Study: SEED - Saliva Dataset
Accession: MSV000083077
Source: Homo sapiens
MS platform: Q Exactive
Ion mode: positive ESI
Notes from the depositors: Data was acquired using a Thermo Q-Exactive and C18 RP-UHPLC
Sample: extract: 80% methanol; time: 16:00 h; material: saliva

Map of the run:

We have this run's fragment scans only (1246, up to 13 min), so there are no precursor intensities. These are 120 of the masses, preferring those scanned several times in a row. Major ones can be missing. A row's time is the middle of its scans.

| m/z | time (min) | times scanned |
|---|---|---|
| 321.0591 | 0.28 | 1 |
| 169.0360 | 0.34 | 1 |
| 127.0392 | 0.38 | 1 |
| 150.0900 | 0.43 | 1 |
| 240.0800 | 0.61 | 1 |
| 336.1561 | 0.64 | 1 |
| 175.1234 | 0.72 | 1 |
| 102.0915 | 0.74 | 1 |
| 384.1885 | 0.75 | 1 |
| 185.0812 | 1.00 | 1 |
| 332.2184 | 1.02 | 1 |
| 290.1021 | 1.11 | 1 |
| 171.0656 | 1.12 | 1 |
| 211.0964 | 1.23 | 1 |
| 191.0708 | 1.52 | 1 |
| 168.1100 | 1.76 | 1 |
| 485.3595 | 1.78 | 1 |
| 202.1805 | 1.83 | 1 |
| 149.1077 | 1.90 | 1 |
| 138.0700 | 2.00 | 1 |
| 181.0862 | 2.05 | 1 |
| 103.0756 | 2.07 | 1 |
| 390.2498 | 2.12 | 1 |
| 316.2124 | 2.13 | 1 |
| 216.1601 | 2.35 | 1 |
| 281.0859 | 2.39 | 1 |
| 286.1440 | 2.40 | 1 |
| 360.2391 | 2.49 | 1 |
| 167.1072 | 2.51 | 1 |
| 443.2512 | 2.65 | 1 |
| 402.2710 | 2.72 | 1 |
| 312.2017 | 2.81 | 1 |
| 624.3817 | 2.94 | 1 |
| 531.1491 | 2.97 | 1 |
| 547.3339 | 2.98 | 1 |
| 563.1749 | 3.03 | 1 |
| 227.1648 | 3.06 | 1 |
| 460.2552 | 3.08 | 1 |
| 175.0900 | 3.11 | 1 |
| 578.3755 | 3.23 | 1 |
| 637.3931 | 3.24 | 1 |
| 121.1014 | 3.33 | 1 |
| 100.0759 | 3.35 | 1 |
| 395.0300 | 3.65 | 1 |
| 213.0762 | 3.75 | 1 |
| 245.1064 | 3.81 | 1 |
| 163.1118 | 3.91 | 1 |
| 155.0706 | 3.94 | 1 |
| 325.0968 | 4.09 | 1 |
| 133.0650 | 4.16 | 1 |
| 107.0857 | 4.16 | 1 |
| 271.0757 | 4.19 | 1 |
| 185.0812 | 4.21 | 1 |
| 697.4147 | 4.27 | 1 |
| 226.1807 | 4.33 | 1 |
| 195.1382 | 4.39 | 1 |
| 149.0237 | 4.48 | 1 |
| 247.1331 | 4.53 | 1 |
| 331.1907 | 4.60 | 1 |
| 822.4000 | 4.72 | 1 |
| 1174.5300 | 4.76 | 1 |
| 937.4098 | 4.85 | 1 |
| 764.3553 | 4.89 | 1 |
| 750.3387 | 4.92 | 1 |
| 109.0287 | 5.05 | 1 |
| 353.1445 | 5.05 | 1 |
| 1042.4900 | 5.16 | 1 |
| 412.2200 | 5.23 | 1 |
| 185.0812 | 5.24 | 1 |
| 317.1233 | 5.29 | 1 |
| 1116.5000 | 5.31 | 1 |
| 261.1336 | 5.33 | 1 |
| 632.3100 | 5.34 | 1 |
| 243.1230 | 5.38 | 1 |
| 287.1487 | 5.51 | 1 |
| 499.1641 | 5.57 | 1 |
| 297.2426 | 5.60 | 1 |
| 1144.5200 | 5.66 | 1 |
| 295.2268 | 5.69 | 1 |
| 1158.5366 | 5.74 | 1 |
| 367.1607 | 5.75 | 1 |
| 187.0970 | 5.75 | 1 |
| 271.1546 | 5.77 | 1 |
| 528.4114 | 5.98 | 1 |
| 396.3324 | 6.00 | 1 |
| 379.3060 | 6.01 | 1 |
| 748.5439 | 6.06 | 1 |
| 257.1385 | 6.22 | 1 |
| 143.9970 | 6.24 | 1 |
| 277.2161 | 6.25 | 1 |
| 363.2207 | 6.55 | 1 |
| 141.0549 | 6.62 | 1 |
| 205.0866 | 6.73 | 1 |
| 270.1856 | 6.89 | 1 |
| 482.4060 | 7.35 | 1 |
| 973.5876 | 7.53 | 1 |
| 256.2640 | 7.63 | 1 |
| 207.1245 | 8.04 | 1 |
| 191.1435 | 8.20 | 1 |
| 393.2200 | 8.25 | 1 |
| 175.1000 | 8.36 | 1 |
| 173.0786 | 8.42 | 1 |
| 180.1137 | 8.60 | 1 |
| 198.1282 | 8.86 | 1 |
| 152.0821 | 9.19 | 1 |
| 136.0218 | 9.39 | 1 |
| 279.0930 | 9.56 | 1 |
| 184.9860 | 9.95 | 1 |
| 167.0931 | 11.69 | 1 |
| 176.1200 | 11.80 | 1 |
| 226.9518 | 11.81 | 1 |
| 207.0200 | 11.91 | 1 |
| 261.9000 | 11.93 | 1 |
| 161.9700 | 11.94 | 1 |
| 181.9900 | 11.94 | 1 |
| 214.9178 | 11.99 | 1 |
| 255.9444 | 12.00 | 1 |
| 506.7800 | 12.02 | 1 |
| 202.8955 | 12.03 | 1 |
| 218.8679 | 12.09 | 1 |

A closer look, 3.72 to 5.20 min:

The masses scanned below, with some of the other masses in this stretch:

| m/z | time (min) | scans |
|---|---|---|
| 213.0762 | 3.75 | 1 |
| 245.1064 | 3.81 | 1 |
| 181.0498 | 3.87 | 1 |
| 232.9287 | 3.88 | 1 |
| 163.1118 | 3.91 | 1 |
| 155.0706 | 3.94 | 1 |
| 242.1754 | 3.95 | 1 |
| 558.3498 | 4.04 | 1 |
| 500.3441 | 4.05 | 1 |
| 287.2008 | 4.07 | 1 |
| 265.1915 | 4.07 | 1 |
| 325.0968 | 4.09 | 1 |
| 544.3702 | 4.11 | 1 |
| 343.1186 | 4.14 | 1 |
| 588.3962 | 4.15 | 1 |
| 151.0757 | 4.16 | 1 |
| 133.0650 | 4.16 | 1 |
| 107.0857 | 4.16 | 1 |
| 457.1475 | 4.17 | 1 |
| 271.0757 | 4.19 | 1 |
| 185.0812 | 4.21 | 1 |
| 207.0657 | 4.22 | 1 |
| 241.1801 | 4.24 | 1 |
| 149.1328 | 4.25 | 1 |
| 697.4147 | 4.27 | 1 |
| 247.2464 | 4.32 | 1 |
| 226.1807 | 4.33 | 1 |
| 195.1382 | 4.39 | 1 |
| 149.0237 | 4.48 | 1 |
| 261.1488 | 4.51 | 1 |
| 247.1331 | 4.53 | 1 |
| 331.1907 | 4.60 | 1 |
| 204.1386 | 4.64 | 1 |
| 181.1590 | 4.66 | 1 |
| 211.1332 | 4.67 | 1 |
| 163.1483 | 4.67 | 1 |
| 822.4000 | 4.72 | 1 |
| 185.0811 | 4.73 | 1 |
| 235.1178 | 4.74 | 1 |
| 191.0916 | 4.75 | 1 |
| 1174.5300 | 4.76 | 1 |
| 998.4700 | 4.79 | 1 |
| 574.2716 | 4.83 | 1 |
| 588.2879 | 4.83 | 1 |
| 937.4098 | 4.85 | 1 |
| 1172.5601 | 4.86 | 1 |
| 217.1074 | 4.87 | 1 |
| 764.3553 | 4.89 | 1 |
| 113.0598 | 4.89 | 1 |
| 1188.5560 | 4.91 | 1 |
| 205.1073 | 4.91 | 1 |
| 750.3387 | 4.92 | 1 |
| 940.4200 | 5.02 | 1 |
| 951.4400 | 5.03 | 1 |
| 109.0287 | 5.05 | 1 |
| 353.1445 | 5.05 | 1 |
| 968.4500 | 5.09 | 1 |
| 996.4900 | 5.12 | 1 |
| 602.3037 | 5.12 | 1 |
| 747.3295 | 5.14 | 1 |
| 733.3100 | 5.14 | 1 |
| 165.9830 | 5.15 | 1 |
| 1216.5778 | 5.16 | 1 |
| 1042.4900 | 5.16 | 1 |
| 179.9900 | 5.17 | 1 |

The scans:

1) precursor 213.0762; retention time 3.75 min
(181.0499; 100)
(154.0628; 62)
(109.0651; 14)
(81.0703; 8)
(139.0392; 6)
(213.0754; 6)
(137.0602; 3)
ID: Tentatively Methyl syringate, COC(=O)c1cc(OC)c(O)c(OC)c1 or a related isomer (C10H12O5, [M+H]+). Class: Benzene and substituted derivatives.
Peak formulas, by exact mass:
  213.0754 = C10H13O5+ (precursor)
  181.0499 = C9H9O4+ loss of CH4O
  154.0628 = C8H10O3+•
  139.0392 = C7H7O3+ loss of C3H6O2
  109.0651 = C7H9O+
  81.0703 = C6H9+
Candidates for C10H12O5 [M+H]+, with the chance of each:
  Methyl syringate, COC(=O)c1cc(OC)c(O)c(OC)c1 (0.42)
  methyl 3,4-dihydroxy-5-methoxy-2-methylbenzoate, COC(=O)c1cc(OC)c(O)c(O)c1C (0.04)
  other (0.54)

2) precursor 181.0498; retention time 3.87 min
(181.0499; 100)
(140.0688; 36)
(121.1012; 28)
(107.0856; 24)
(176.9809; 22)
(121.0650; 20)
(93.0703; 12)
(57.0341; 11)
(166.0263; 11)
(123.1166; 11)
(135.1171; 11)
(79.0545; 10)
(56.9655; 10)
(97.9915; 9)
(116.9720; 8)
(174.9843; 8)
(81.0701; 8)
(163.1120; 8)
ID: Tentative composition C9H9O4+.

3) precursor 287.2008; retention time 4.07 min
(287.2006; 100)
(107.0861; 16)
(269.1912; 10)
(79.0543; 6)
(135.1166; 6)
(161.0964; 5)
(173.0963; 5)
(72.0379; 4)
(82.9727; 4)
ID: Ion formula C19H27O2+; adduct and structure open. Class: Steroids and steroid derivatives.
Peak formulas, by exact mass:
  287.2006 = C19H27O2+ (precursor)
  269.1912 = C19H25O+ loss of H2O
  173.0963 = C12H13O+
  161.0964 = C11H13O+
  135.1166 = C10H15+
  107.0861 = C8H11+
  79.0543 = C6H7+

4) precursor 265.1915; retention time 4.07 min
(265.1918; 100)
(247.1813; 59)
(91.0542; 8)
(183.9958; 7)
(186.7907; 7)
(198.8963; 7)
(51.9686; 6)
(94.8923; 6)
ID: Ion formula C15H25N2O2+; adduct and structure open.
Peak formulas, by exact mass:
  265.1918 = C15H25N2O2+ (precursor)
  247.1813 = C15H23N2O+ loss of H2O
  91.0542 = C7H7+
Candidates for C15H24N2O2 [M+H]+, with the chance of each:
  Sophoranol, O=C1CCCC2C3CCCN4CCCC(O)(CN12)C34 (0.12)
  O=C1C2CC(CN3CCCCC23)C2(O)CCCCN12 (0.05)
  O=C1CC(O)CC2C3CCCN4CCCC(CN12)C34 (0.03)
  other (0.80)

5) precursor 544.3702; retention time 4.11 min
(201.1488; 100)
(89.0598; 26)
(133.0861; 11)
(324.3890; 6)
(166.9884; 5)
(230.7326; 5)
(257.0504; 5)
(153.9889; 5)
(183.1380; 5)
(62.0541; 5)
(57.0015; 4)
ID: Likely formula C25H50O11 ([M+NH4]+, ion C25H54NO11+).
Peak formulas, by exact mass:
  257.0504 = C7H13O10+
  201.1488 = C11H21O3+
  183.1380 = C11H19O2+
  133.0861 = C6H13O3+
  89.0598 = C4H9O2+
Candidates for C25H50O11 [M+NH4]+, with the chance of each:
  O=C(CCCCCCCCO)OCCOCCOCCOCCOCCOCCOCCOCCO (in silico) (0.19)
  other (0.81)

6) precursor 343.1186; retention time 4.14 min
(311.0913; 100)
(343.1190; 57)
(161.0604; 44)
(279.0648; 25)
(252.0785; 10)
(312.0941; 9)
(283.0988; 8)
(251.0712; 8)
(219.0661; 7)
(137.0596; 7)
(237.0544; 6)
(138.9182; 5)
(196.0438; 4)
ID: Ion formula C19H19O6+; adduct and structure open.
Peak formulas, by exact mass:
  343.1190 = C19H19O6+ (precursor)
  311.0913 = C18H15O5+ loss of CH4O
  279.0648 = C17H11O4+
  252.0785 = C16H12O3+•
  251.0712 = C16H11O3+ loss of C3H8O3
  237.0544 = C15H9O3+
  219.0661 = C12H11O4+
  161.0604 = C10H9O2+
  137.0596 = C8H9O2+
Candidates for C19H20O7 [M+H-H2O]+, with the chance of each:
  Curlignan, COC(=O)c1cc(OC)c2c(c1)C(CO)C(c1ccc(O)c(OC)c1)O2 (0.29)
  other (0.71)

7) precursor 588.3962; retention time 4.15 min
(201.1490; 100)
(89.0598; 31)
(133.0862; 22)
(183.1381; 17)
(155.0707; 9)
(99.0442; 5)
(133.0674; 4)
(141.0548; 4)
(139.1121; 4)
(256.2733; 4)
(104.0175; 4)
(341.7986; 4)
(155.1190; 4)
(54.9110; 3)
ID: Likely formula C27H54O12 ([M+NH4]+, ion C27H58NO12+).
Peak formulas, by exact mass:
  201.1490 = C11H21O3+
  183.1381 = C11H19O2+
  155.0707 = C8H11O3+
  141.0548 = C7H9O3+
  133.0862 = C6H13O3+
  99.0442 = C5H7O2+
  89.0598 = C4H9O2+
Candidates for C27H54O12 [M+NH4]+, with the chance of each:
  O=C(CCCCCCCCO)OCCOCCOCCOCCOCCOCCOCCOCCOCCO (in silico) (0.18)
  other (0.82)

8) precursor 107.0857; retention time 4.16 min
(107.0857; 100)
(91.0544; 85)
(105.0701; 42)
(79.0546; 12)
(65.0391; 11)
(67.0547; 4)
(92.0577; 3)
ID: Ion formula C8H11+; adduct and structure open.
Peak formulas, by exact mass:
  107.0857 = C8H11+ (precursor)
  91.0544 = C7H7+ loss of CH4
  79.0546 = C6H7+ loss of C2H4
  67.0547 = C5H7+ loss of C3H4
  65.0391 = C5H5+ loss of C3H6

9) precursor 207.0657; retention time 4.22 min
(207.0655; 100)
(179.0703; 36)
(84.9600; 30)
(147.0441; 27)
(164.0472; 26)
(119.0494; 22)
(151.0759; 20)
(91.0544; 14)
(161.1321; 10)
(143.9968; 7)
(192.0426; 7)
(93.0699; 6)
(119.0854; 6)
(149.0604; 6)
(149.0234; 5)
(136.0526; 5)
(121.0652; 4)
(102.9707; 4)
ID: Likely formula C11H10O4 ([M+H]+, ion C11H11O4+).
Peak formulas, by exact mass:
  207.0655 = C11H11O4+ (precursor)
  192.0426 = C10H8O4+•
  179.0703 = C10H11O3+ loss of CO
  164.0472 = C9H8O3+•
  151.0759 = C9H11O2+ loss of C2O2
  149.0604 = C9H9O2+ loss of C2H2O2
  149.0234 = C8H5O3+ loss of C3H6O
  147.0441 = C9H7O2+ loss of C2H4O2
  136.0526 = C8H8O2+•
  121.0652 = C8H9O+ loss of C3H2O3
  119.0854 = C9H11+ loss of C2O4
  119.0494 = C8H7O+ loss of C3H4O3
  93.0699 = C7H9+
  91.0544 = C7H7+

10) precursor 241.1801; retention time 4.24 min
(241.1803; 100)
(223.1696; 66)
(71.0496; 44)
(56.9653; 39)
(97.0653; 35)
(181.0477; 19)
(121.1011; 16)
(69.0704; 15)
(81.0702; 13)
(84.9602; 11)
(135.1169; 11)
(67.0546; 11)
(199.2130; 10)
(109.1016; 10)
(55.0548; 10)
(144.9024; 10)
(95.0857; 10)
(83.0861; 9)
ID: Ion formula C14H25O3+; adduct and structure open.
Peak formulas, by exact mass:
  241.1803 = C14H25O3+ (precursor)
  223.1696 = C14H23O2+ loss of H2O
  135.1169 = C10H15+
  121.1011 = C9H13+
  109.1016 = C8H13+
  97.0653 = C6H9O+
  95.0857 = C7H11+
  83.0861 = C6H11+
  81.0702 = C6H9+
  71.0496 = C4H7O+
  69.0704 = C5H9+
  67.0546 = C5H7+
  55.0548 = C4H7+

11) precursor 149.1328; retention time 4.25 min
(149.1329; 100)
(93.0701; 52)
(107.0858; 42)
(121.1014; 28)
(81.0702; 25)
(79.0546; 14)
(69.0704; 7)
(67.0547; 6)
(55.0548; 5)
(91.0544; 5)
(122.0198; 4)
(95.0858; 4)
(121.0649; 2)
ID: Ion formula C11H17+; adduct and structure open.
Peak formulas, by exact mass:
  149.1329 = C11H17+ (precursor)
  121.1014 = C9H13+ loss of C2H4
  107.0858 = C8H11+ loss of C3H6
  95.0858 = C7H11+ loss of C4H6
  93.0701 = C7H9+ loss of C4H8
  91.0544 = C7H7+ loss of C4H10
  81.0702 = C6H9+ loss of C5H8
  79.0546 = C6H7+ loss of C5H10
  69.0704 = C5H9+ loss of C6H8
  67.0547 = C5H7+ loss of C6H10
  55.0548 = C4H7+ loss of C7H10

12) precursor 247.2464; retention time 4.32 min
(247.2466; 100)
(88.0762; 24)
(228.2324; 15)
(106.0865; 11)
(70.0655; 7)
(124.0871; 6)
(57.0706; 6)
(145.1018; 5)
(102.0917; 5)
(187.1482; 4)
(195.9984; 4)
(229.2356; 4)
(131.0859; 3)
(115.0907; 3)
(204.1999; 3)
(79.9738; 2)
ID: Tentative composition C14H32NO2+. The selected precursor is its M+1 isotope peak.

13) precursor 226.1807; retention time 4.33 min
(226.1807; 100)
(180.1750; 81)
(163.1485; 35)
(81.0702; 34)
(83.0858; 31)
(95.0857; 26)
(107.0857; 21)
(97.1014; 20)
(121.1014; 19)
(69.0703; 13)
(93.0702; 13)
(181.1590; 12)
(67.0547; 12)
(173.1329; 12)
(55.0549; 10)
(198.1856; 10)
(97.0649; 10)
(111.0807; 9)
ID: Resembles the [M+H-H2O]+ spectrum of FA 13:1;O2 (m/z 227.1642); the precursor differs by +HN -O. 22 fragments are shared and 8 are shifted. Ion formula C13H24NO2+. Likely change: O replaced by NH (such as acid to amide). Treat the relationship as a lead only.
Peak formulas, by exact mass:
  226.1807 = C13H24NO2+ (precursor)
  181.1590 = C12H21O+ loss of CH3NO
  180.1750 = C12H22N+ loss of CH2O2
  163.1485 = C12H19+ loss of CH5NO2
  121.1014 = C9H13+
  111.0807 = C7H11O+
  107.0857 = C8H11+
  97.1014 = C7H13+
  97.0649 = C6H9O+
  95.0857 = C7H11+
  93.0702 = C7H9+
  83.0858 = C6H11+
  81.0702 = C6H9+
  69.0703 = C5H9+
  67.0547 = C5H7+
  55.0549 = C4H7+

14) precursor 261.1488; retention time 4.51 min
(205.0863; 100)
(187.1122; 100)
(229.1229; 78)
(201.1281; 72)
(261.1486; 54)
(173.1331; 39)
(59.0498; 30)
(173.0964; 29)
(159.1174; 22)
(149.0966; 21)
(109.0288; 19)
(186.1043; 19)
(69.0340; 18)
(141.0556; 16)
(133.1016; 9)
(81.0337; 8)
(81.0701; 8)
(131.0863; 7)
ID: Ion formula C16H21O3+; adduct and structure open.
Peak formulas, by exact mass:
  261.1486 = C16H21O3+ (precursor)
  229.1229 = C15H17O2+ loss of CH4O
  205.0863 = C12H13O3+ loss of C4H8
  201.1281 = C14H17O+ loss of C2H4O2
  187.1122 = C13H15O+ loss of C3H6O2
  186.1043 = C13H14O+•
  173.1331 = C13H17+ loss of C3H4O3
  173.0964 = C12H13O+ loss of C4H8O2
  159.1174 = C12H15+
  149.0966 = C10H13O+
  141.0556 = C7H9O3+
  133.1016 = C10H13+
  131.0863 = C10H11+
  109.0288 = C6H5O2+
  81.0701 = C6H9+
  81.0337 = C5H5O+
  69.0340 = C4H5O+
  59.0498 = C3H7O+

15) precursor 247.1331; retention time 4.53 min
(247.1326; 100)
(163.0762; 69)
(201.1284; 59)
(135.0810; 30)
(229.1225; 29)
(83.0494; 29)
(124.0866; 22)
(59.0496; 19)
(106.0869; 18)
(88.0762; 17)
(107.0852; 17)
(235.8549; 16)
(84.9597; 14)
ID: Ion formula C15H19O3+; adduct and structure open.
Peak formulas, by exact mass:
  247.1326 = C15H19O3+ (precursor)
  229.1225 = C15H17O2+ loss of H2O
  201.1284 = C14H17O+ loss of CH2O2
  163.0762 = C10H11O2+ loss of C5H8O
  135.0810 = C9H11O+
  107.0852 = C8H11+
  83.0494 = C5H7O+
  59.0496 = C3H7O+
Candidates for C15H18O3 [M+H]+, with the chance of each:
  Loxoprofen, CC(C(=O)O)c1ccc(CC2CCCC2=O)cc1 (0.19)
  other (0.81)

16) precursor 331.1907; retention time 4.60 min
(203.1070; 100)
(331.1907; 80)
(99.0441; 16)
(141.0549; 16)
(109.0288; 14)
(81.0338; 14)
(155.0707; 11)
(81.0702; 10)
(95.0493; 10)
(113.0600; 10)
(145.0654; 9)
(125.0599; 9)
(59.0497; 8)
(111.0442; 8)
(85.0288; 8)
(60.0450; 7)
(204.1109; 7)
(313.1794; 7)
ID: Ion formula C20H27O4+; adduct and structure open.
Peak formulas, by exact mass:
  331.1907 = C20H27O4+ (precursor)
  313.1794 = C20H25O3+ loss of H2O
  203.1070 = C13H15O2+
  155.0707 = C8H11O3+
  145.0654 = C10H9O+
  141.0549 = C7H9O3+
  125.0599 = C7H9O2+
  113.0600 = C6H9O2+
  111.0442 = C6H7O2+
  109.0288 = C6H5O2+
  99.0441 = C5H7O2+
  95.0493 = C6H7O+
  85.0288 = C4H5O2+
  81.0702 = C6H9+
  81.0338 = C5H5O+
  59.0497 = C3H7O+

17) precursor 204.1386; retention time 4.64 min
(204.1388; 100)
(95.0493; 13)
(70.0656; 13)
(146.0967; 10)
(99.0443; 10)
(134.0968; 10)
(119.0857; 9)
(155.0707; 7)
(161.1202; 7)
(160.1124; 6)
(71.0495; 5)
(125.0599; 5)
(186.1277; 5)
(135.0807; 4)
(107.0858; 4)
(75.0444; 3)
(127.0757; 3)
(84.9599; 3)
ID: Tentative composition C13H18NO+.
Peak formulas, by exact mass:
  204.1388 = C13H18NO+ (precursor)
  186.1277 = C13H16N+ loss of H2O
  161.1202 = C11H15N+•
  160.1124 = C11H14N+ loss of C2H4O
  146.0967 = C10H12N+ loss of C3H6O
  135.0807 = C9H11O+ loss of C4H7N
  134.0968 = C9H12N+ loss of C4H6O
  119.0857 = C9H11+ loss of C4H7NO
  107.0858 = C8H11+ loss of C5H7NO
  95.0493 = C6H7O+
  71.0495 = C4H7O+
  70.0656 = C4H8N+

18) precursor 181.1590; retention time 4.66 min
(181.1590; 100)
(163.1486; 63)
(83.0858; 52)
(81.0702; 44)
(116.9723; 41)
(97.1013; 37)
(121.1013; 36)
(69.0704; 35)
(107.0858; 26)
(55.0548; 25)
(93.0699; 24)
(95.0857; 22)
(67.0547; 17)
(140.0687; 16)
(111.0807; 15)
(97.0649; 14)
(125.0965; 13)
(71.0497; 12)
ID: Ion formula C12H21O+; adduct and structure open.
Peak formulas, by exact mass:
  181.1590 = C12H21O+ (precursor)
  163.1486 = C12H19+ loss of H2O
  125.0965 = C8H13O+ loss of C4H8
  121.1013 = C9H13+ loss of C3H8O
  111.0807 = C7H11O+ loss of C5H10
  107.0858 = C8H11+ loss of C4H10O
  97.1013 = C7H13+ loss of C5H8O
  97.0649 = C6H9O+ loss of C6H12
  95.0857 = C7H11+ loss of C5H10O
  93.0699 = C7H9+ loss of C5H12O
  83.0858 = C6H11+ loss of C6H10O
  81.0702 = C6H9+
  71.0497 = C4H7O+
  69.0704 = C5H9+
  67.0547 = C5H7+
  55.0548 = C4H7+

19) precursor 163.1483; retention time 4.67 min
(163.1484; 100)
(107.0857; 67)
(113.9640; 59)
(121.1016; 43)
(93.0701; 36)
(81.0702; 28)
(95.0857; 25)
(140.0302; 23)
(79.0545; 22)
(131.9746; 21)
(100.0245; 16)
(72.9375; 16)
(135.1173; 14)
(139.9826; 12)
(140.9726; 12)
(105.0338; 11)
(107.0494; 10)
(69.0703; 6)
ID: Ion formula C12H19+; adduct and structure open.
Peak formulas, by exact mass:
  163.1484 = C12H19+ (precursor)
  135.1173 = C10H15+ loss of C2H4
  121.1016 = C9H13+ loss of C3H6
  107.0857 = C8H11+ loss of C4H8
  95.0857 = C7H11+ loss of C5H8
  93.0701 = C7H9+ loss of C5H10
  81.0702 = C6H9+ loss of C6H10
  79.0545 = C6H7+ loss of C6H12
  69.0703 = C5H9+ loss of C7H10

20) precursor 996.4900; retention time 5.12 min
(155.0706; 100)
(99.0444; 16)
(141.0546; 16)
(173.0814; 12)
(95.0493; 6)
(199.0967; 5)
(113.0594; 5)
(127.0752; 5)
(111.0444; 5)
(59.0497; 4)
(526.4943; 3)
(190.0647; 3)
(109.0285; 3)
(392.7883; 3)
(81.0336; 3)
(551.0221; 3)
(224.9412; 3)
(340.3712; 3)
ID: Small ions: 155.0706 C8H11O3+, 99.0444 C5H7O2+, 95.0493 C6H7O+.

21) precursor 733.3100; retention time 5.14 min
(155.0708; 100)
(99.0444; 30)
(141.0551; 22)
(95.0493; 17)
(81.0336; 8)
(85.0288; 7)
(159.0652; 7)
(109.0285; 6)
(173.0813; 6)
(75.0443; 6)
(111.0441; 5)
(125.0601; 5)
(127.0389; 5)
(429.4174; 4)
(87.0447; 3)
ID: Small ions: 155.0708 C8H11O3+, 141.0551 C7H9O3+, 109.0285 C6H5O2+, 99.0444 C5H7O2+, 95.0493 C6H7O+, 85.0288 C4H5O2+, 81.0336 C5H5O+, 75.0443 C3H7O2+. Formula candidates: C37H49O15+, score 0.23.

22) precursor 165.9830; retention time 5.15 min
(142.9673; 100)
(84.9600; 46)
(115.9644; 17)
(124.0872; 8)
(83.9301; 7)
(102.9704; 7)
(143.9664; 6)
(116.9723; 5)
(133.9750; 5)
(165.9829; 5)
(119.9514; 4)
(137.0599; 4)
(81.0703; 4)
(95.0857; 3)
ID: Likely inorganic or metal-containing ion.

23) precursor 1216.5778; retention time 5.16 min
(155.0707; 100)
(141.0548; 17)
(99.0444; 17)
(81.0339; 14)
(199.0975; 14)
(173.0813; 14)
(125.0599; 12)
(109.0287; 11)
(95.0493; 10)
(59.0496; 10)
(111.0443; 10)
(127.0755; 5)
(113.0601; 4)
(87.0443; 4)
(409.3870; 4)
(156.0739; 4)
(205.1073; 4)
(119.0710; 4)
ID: Small ions: 155.0707 C8H11O3+, 111.0443 C6H7O2+, 109.0287 C6H5O2+, 99.0444 C5H7O2+, 95.0493 C6H7O+, 81.0339 C5H5O+, 59.0496 C3H7O+.

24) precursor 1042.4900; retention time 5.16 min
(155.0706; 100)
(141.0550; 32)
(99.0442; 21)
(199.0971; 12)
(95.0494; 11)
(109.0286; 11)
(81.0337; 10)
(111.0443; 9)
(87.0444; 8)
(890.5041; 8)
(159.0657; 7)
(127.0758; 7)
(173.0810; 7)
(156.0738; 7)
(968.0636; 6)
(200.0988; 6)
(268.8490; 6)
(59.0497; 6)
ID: Small ions: 155.0706 C8H11O3+, 141.0550 C7H9O3+, 127.0758 C7H11O2+, 111.0443 C6H7O2+, 109.0286 C6H5O2+, 99.0442 C5H7O2+, 95.0494 C6H7O+, 87.0444 C4H7O2+, 81.0337 C5H5O+, 59.0497 C3H7O+.

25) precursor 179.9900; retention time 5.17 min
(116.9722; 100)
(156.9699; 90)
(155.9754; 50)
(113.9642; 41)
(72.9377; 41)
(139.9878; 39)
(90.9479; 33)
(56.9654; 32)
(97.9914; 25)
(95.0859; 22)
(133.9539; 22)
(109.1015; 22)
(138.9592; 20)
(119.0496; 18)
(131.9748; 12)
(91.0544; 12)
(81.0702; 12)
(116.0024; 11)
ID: Probably not a sample metabolite as such: iron adduct ion, FeC4H12O2S+.

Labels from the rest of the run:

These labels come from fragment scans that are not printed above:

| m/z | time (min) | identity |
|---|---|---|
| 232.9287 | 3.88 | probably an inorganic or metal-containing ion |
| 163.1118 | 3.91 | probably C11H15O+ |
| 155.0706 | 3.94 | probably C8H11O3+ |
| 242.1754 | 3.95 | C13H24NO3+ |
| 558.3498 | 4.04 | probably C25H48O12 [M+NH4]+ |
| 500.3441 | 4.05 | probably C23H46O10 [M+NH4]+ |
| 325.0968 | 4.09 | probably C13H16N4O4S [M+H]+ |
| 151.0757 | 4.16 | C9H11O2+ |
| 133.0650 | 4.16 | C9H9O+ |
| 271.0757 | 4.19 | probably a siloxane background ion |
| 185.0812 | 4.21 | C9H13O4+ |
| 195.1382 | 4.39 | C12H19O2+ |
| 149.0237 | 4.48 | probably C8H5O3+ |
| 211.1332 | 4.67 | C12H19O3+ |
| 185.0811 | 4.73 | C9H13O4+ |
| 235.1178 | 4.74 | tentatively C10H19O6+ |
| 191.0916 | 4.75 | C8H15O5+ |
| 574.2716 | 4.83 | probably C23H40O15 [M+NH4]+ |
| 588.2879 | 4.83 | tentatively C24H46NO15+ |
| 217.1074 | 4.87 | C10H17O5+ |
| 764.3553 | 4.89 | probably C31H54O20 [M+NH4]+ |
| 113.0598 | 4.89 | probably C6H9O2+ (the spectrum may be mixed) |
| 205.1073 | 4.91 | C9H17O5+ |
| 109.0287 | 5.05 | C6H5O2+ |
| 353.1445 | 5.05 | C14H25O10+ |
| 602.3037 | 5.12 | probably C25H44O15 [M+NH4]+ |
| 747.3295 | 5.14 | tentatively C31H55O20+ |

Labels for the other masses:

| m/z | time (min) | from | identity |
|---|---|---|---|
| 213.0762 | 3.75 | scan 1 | tentatively Methyl syringate or an isomer, C10H12O5 [M+H]+ |
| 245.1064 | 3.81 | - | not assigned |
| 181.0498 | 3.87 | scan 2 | tentatively C9H9O4+ |
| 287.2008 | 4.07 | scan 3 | C19H27O2+ |
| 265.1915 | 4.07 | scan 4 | C15H25N2O2+ |
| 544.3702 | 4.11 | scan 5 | probably C25H50O11 [M+NH4]+ |
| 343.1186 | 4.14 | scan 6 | C19H19O6+ |
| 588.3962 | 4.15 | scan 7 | probably C27H54O12 [M+NH4]+ |
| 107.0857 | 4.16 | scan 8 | C8H11+ |
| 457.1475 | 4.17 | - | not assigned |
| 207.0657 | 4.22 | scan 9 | probably C11H10O4 [M+H]+ |
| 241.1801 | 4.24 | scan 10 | C14H25O3+ |
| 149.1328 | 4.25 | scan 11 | C11H17+ |
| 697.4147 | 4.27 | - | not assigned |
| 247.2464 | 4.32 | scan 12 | perhaps an isotope peak of C14H32NO2+ |
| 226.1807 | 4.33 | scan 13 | C13H24NO2+ |
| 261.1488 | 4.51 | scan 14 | C16H21O3+ |
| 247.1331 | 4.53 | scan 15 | C15H19O3+ |
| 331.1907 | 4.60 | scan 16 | C20H27O4+ |
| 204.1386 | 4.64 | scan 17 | tentatively C13H18NO+ |
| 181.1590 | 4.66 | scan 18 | C12H21O+ |
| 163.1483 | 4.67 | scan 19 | C12H19+ |
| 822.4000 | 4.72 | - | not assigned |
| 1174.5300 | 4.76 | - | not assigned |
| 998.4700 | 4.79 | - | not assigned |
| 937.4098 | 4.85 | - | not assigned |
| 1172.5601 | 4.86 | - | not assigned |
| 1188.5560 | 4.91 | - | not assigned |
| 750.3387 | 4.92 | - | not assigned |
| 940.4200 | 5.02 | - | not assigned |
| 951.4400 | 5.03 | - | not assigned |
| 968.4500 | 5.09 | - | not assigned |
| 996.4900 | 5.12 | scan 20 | not assigned |
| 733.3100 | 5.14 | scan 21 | not assigned |
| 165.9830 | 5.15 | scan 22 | probably an inorganic or metal-containing ion |
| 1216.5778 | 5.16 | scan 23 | not assigned |
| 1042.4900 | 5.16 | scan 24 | not assigned |
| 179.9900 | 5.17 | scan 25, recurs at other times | probably an iron adduct ion (perhaps background, or a peak's tail) |